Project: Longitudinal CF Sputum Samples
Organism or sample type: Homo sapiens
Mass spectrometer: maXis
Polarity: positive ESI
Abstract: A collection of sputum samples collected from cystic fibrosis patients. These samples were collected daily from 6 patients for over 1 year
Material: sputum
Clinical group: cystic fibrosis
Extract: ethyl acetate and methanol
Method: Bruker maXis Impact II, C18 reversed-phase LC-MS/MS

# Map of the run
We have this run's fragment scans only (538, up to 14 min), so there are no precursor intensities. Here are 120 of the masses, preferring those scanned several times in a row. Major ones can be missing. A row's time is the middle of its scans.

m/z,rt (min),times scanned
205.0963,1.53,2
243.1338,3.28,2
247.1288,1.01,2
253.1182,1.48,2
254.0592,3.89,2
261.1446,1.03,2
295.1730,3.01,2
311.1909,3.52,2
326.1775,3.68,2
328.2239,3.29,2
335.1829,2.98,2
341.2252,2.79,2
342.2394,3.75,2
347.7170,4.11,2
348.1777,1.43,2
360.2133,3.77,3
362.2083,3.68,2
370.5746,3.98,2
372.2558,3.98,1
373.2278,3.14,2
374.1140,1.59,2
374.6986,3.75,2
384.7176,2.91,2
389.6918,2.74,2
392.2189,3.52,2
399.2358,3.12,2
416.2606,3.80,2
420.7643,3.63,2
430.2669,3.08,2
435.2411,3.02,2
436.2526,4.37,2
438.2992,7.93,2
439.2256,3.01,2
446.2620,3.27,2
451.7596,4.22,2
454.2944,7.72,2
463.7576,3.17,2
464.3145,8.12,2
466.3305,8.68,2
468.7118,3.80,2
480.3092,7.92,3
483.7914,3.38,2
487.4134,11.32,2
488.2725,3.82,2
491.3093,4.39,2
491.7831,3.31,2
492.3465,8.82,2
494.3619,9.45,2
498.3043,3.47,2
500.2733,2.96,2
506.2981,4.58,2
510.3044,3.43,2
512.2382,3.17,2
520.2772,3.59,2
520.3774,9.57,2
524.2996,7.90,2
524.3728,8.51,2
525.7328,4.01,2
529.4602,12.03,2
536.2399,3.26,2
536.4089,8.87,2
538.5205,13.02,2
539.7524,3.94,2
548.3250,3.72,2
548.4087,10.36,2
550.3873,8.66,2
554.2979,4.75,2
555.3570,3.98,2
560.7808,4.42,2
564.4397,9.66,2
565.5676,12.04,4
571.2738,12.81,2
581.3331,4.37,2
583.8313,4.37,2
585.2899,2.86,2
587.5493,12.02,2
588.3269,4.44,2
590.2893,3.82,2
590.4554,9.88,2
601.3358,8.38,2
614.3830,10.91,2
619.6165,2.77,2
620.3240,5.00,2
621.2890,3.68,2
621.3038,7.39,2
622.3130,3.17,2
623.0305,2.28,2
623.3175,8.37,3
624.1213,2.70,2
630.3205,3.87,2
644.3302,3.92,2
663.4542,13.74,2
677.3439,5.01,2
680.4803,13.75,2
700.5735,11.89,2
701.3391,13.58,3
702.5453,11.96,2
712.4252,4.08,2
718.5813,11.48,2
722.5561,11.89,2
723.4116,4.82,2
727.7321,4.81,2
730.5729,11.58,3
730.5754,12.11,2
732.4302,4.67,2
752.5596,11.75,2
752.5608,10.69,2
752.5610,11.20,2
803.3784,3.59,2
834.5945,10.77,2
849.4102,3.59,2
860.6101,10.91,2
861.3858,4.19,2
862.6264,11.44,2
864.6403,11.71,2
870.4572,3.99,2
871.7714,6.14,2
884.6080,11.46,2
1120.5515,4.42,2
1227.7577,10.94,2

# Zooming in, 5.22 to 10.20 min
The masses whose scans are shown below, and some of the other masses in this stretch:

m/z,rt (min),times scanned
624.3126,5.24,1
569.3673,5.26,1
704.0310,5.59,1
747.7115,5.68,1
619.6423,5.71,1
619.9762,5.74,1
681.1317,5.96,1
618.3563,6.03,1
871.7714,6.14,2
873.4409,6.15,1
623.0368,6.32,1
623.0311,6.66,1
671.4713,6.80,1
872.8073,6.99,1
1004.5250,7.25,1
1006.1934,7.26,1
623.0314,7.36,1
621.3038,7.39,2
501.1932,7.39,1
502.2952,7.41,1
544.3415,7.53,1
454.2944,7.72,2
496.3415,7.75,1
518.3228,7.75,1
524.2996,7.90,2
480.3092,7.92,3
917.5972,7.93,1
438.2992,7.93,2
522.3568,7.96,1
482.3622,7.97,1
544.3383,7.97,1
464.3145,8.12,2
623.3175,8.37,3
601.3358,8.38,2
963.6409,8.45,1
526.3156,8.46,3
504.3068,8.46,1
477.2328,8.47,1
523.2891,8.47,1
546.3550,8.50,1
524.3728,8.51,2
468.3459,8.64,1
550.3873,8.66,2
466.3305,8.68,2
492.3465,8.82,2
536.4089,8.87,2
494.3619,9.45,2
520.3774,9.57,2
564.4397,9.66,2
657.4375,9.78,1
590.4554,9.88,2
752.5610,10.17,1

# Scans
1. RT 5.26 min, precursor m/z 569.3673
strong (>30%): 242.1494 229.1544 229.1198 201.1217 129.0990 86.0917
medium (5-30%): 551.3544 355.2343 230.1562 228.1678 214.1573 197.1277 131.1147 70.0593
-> C27H49N6O7+; most likely C27H48N6O7 as [M+H]+. No structure assigned.
Peaks:
  m/z 197.1277 C10H17N2O2+
  m/z 214.1573 C15H20N+
  m/z 229.1198 C11H13N6+
  m/z 229.1544 C11H21N2O3+
  m/z 242.1494 C11H20N3O3+
  m/z 355.2343 C17H31N4O4+
  m/z 551.3544 C27H47N6O6+ (H2O lost)

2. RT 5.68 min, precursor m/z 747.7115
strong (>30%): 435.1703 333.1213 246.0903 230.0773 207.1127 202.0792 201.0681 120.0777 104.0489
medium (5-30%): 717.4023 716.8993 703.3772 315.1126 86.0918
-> By mass alone: 104.0489 C7H6N+. Formula: undetermined. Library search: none.

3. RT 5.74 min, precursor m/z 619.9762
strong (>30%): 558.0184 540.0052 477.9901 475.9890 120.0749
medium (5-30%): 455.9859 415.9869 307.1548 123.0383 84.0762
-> Neutral losses: HPO3 to 540.0052. Formula: undetermined. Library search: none.

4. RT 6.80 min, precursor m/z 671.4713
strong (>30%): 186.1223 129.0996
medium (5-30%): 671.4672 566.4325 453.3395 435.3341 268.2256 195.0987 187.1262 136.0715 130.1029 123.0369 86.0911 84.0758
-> C33H63N6O8+; most likely C33H62N6O8 as [M+H]+. No structure assigned. Likely class: Polypeptides.
Peaks:
  m/z 136.0715 C3H10N3O3+
  m/z 195.0987 C7H11N6O+
  m/z 268.2256 C16H30NO2+
  m/z 435.3341 C24H43N4O3+
  m/z 566.4325 C28H60N3O8+
  m/z 671.4672 C33H63N6O8+ precursor

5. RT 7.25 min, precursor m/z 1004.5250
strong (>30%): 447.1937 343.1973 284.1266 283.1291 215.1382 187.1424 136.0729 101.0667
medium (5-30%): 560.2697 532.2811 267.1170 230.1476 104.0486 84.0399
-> By mass alone: 104.0486 C7H6N+. Formula: undetermined. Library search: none.

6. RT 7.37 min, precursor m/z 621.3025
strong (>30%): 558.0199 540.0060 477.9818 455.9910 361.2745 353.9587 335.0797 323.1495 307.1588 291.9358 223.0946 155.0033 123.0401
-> Tentative composition C29H50O12P+. This scan alone may not settle the call. Much of the strong signal is not assigned to this ion.

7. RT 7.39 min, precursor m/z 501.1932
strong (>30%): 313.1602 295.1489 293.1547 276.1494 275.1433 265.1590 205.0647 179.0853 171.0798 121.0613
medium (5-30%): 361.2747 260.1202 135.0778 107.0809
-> [M+H]+ of C25H31F3O5S, probably Fluticasone propionate, CCC(=O)OC1(C(=O)SCF)C(C)CC2C3CC(F)C4=CC(=O)C=CC4(C)C3(F)C(O)CC21C. Likely class: Steroids and steroid derivatives.
Peaks:
  m/z 171.0798 C12H11O+
Candidates for C25H31F3O5S [M+H]+, with the chance of each:
  Fluticasone propionate, CCC(=O)OC1(C(=O)SCF)C(C)CC2C3CC(F)C4=CC(=O)C=CC4(C)C3(F)C(O)CC21C (84%)
  CC1CC2C3CC(F)C4=CC(=O)C=CC4(C)C3(F)C(O)CC2(C)C1(CC(=O)CO)C(=O)SCF (4%)
  none of these (12%)

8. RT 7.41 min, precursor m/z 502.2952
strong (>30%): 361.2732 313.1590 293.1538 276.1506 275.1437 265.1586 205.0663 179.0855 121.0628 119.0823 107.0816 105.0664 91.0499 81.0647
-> Tentative composition C23H46NNaO7P+. This scan alone may not settle the call.
Peaks:
  m/z 121.0628 C6H10NaO+
  m/z 179.0855 C14H11+
  m/z 265.1586 C19H21O+

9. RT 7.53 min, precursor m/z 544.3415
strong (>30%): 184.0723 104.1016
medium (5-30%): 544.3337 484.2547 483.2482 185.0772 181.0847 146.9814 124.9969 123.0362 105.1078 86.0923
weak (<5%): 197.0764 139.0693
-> Tentatively the lipid LPC 20:4 (C28H50NO7P, [M+H]+). This scan alone may not settle the call.
Peaks:
  m/z 181.0847 C10H13O3+
  m/z 184.0723 C5H15NO4P+
  m/z 544.3337 C28H51NO7P+ precursor

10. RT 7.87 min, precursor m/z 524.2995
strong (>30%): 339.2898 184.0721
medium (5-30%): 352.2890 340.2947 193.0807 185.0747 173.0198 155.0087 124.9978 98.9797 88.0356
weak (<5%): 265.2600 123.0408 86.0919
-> C24H47NO9P+; most likely C24H46NO9P as [M+H]+. No structure assigned. Likely class: Glycerophospholipids. This scan alone may not settle the call.
Peaks:
  m/z 173.0198 C3H10O6P+
  m/z 184.0721 C5H15NO4P+
  m/z 339.2898 C21H39O3+

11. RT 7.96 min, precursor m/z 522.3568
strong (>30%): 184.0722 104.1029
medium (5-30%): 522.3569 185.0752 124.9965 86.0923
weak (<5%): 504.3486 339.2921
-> Lipid LPC 18:1 (C26H52NO7P, [M+H]+), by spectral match. Compound class: lysophosphatidylcholine.
Peaks:
  m/z 184.0722 C5H15NO4P+
  m/z 522.3569 C26H53NO7P+ precursor

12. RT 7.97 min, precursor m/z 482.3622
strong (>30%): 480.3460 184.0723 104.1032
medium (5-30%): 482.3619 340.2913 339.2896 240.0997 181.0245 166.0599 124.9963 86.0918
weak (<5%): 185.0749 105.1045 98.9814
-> C24H53NO6P+; most likely C24H52NO6P as [M+H]+. No structure assigned.

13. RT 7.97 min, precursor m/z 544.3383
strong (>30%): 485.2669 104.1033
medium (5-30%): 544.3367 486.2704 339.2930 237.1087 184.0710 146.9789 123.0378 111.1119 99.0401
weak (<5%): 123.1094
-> Comes out with scan 11, and together they fit one molecule, C26H52NO7P, as [M+H]+ there and [M+Na]+ here. So this ion is probably C26H52NNaO7P+.

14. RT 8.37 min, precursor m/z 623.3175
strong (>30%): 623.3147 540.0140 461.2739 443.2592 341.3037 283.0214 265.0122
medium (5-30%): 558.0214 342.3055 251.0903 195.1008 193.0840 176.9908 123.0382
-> Likely the lipid LPI 18:0 (C27H53O12P, [M+Na]+).
Peaks:
  m/z 176.9908 C3H7NaO5P+
  m/z 193.0840 C9H14NaO3+
  m/z 195.1008 C11H15O3+
  m/z 251.0903 C13H15O5+
  m/z 341.3037 C21H41O3+
  m/z 443.2592 C21H40NaO8+
  m/z 623.3147 C27H53NaO12P+ precursor

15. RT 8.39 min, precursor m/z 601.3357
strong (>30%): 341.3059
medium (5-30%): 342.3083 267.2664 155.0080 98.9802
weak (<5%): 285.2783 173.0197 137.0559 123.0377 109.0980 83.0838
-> Comes out with scan 14, and together they fit one molecule, C27H53O12P, as [M+Na]+ there and [M+H]+ here. Tentatively the lipid PI O-18:0 (C27H53O12P, [M+H]+). This ion alone may not settle the call.
Peaks:
  m/z 267.2664 C18H35O+
  m/z 341.3059 C21H41O3+

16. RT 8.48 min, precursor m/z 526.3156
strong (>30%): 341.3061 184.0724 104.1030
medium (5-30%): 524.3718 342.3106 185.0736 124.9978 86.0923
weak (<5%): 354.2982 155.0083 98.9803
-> Tentatively the lipid LPS 18:0 (C24H48NO9P, [M+H]+). This scan alone may not settle the call.
Peaks:
  m/z 184.0724 C5H15NO4P+
  m/z 341.3061 C21H41O3+
  m/z 354.2982 C21H40NO3+

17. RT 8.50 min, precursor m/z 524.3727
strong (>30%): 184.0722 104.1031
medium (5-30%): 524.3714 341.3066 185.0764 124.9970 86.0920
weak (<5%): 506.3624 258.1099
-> [M+H]+ of LPC 18:0, C26H54NO7P; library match, given at the level the spectrum supports. (lysophosphatidylcholine).
Peaks:
  m/z 184.0722 C5H15NO4P+
  m/z 258.1099 C8H21NO6P+
  m/z 341.3066 C24H39N+•
  m/z 506.3624 C26H53NO6P+ (H2O lost)
  m/z 524.3714 C26H55NO7P+ precursor

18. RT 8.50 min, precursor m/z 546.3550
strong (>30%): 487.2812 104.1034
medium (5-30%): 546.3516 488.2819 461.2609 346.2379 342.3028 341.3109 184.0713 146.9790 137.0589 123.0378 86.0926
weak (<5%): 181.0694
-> Elutes with scan 17, and the two masses fit one molecule, C26H54NO7P, as [M+H]+ there and [M+Na]+ here. Tentatively the lipid LPC 18:0 (C26H54NO7P, [M+Na]+).
Peaks:
  m/z 137.0589 C8H9O2+
  m/z 461.2609 C21H43NaO7P+ (C5H11N lost)
  m/z 487.2812 C23H45NaO7P+ (C3H9N lost)
  m/z 546.3516 C26H54NNaO7P+ precursor

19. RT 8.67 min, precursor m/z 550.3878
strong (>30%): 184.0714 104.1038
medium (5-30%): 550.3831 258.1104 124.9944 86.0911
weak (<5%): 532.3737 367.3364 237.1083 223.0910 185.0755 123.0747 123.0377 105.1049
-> Tentative composition C28H57NO7P+. This spectrum alone may not be enough to confirm it.
Peaks:
  m/z 367.3364 C27H43+
  m/z 550.3831 C28H57NO7P+ precursor

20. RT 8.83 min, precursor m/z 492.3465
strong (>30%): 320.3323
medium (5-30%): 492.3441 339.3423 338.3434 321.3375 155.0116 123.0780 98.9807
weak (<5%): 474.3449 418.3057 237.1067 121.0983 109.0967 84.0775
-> Likely the lipid LPE O-20:2 (C25H50NO6P, [M+H]+).
Peaks:
  m/z 320.3323 C22H42N+
  m/z 492.3441 C25H51NO6P+ precursor

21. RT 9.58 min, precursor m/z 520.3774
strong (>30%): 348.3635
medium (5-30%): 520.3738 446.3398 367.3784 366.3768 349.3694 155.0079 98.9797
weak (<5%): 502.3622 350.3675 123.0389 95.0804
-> Likely the lipid LPE O-22:2 (C27H54NO6P, [M+H]+).
Peaks:
  m/z 348.3635 C24H46N+
  m/z 446.3398 C24H49NO4P+ (C3H6O2 lost)
  m/z 502.3622 C27H53NO5P+ (H2O lost)
  m/z 520.3738 C27H55NO6P+ precursor

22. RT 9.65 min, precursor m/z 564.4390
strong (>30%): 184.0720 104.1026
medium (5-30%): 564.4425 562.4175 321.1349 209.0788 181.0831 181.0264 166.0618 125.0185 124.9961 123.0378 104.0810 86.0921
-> The ion is C30H63NO6P+. This scan alone may not settle the call. Much of the strong signal is not assigned to this ion.

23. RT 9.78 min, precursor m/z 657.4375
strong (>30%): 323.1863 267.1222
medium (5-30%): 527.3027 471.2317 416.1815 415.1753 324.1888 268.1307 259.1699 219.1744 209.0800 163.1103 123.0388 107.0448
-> [M+H]+ of C39H60O8; best candidate, uncertain: CC(C)(C)c1cc(CCC(=O)OCC(CO)(CO)COC(=O)CCc2cc(C(C)(C)C)c(O)c(C(C)(C)C)c2)cc(C(C)(C)C)c1O. Likely class: Benzene and substituted derivatives.
Peaks:
  m/z 209.0800 C11H13O4+
  m/z 219.1744 C15H23O+
  m/z 259.1699 C17H23O2+
  m/z 267.1222 C14H19O5+
  m/z 268.1307 C14H20O5+•
  m/z 323.1863 C18H27O5+
  m/z 415.1753 C23H27O7+
Candidates for C39H60O8 [M+H]+, with the chance of each:
  CC(C)(C)c1cc(CCC(=O)OCC(CO)(CO)COC(=O)CCc2cc(C(C)(C)C)c(O)c(C(C)(C)C)c2)cc(C(C)(C)C)c1O (61%)
  CC(C)(C)c1cc(CCC(=O)OCC(C)(COC(=O)CCc2cc(C(C)(C)C)c(O)c(C(C)(C)C)c2)C(O)O)cc(C(C)(C)C)c1O (7%)
  none of these (32%)

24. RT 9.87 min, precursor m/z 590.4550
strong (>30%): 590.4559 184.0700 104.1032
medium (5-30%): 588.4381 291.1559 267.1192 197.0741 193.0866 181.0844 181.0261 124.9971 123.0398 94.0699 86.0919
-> Tentative composition C32H65NO6P+. This scan alone may not settle the call. Much of the strong signal is not assigned to this ion.

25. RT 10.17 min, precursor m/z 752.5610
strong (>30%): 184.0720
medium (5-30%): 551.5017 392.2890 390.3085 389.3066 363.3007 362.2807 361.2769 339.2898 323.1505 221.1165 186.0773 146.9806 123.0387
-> C43H79NO7P+; most likely C43H78NO7P as [M+H]+. No structure assigned. Likely class: Glycerophospholipids.
Peaks:
  m/z 184.0720 C5H15NO4P+
  m/z 221.1165 C13H17O3+
  m/z 339.2898 C21H39O3+
  m/z 362.2807 C19H41NO3P+
  m/z 363.3007 C20H44O3P+
  m/z 392.2890 C20H43NO4P+
  m/z 551.5017 C35H67O4+

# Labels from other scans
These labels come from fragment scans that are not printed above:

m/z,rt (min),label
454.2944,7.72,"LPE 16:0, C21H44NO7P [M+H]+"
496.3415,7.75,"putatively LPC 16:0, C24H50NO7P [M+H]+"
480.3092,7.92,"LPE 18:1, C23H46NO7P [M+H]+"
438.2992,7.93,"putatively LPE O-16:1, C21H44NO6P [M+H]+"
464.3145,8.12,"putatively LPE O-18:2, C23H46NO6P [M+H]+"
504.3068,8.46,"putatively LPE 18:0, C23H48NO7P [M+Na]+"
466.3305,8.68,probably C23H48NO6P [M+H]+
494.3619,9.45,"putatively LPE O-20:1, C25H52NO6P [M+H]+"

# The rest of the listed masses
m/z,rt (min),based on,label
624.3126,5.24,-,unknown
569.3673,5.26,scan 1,probably C27H48N6O7 [M+H]+
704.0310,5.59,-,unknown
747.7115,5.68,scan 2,unknown
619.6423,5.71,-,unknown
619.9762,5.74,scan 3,unknown
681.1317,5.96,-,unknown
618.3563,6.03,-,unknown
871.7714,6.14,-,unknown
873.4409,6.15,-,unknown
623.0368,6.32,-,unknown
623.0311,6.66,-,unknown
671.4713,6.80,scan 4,probably C33H62N6O8 [M+H]+
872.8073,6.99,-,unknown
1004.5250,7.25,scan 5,unknown
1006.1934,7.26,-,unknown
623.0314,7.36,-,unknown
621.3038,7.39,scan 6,tentatively C29H50O12P+ (the spectrum may be mixed)
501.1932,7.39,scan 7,"likely Fluticasone propionate, C25H31F3O5S [M+H]+"
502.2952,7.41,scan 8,tentatively C23H46NNaO7P+
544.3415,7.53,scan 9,"tentatively LPC 20:4, C28H50NO7P [M+H]+"
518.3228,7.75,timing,probably [M+Na]+ of the molecule that gives 496.3415 (putatively LPC 16:0)
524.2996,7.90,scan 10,probably C24H46NO9P [M+H]+
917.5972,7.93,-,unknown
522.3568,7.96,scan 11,"putatively LPC 18:1, C26H52NO7P [M+H]+"
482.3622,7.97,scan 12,probably C24H52NO6P [M+H]+
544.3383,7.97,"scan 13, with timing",probably [M+Na]+ of the molecule that gives 522.3568 (putatively LPC 18:1)
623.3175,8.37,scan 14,"likely LPI 18:0, C27H53O12P [M+Na]+"
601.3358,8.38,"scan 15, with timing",probably [M+H]+ of the molecule that gives 623.3175 (likely LPI 18:0)
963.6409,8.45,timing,probably [2M+H]+ of the molecule that gives 504.3068 (putatively LPE 18:0)
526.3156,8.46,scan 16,"tentatively LPS 18:0, C24H48NO9P [M+H]+"
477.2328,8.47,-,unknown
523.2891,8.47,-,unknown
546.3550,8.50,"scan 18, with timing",probably [M+Na]+ of the molecule that gives 524.3728 (putatively LPC 18:0)
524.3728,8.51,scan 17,"putatively LPC 18:0, C26H54NO7P [M+H]+"
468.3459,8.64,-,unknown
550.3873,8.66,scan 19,tentatively C28H57NO7P+
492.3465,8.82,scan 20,"likely LPE O-20:2, C25H50NO6P [M+H]+"
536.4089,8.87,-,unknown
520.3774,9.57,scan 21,"likely LPE O-22:2, C27H54NO6P [M+H]+"
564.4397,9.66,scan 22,probably C30H63NO6P+ (the spectrum may be mixed)
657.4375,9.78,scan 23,"tentatively CC(C)(C)c1cc(CCC(=O)OCC(CO)(CO)COC(=O)CCc2cc(C(C)(C)C)c(O)c(C(C)(C)C)c2)cc(C(C)(C)C)c1O, C39H60O8 [M+H]+, usually a lab contaminant"
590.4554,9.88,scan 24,tentatively C32H65NO6P+ (the spectrum may be mixed)
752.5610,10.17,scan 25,probably C43H78NO7P [M+H]+

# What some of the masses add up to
- At 7.75 min, 2 masses probably come from one molecule, putatively LPC 16:0 (C24H50NO7P): 496.3415 [M+H]+ and 518.3228 [M+Na]+.
- At 7.96 min, 2 masses probably come from one molecule, putatively LPC 18:1 (C26H52NO7P): 522.3568 [M+H]+ and 544.3383 [M+Na]+.
- At 8.37 min, 2 masses probably come from one molecule, likely LPI 18:0 (C27H53O12P): 623.3175 [M+Na]+ and 601.3358 [M+H]+.
- At 8.46 min, 2 masses probably come from one molecule, putatively LPE 18:0 (C23H48NO7P): 504.3068 [M+Na]+ and 963.6409 [2M+H]+.
- At 8.51 min, 2 masses probably come from one molecule, putatively LPC 18:0 (C26H54NO7P): 524.3728 [M+H]+ and 546.3550 [M+Na]+.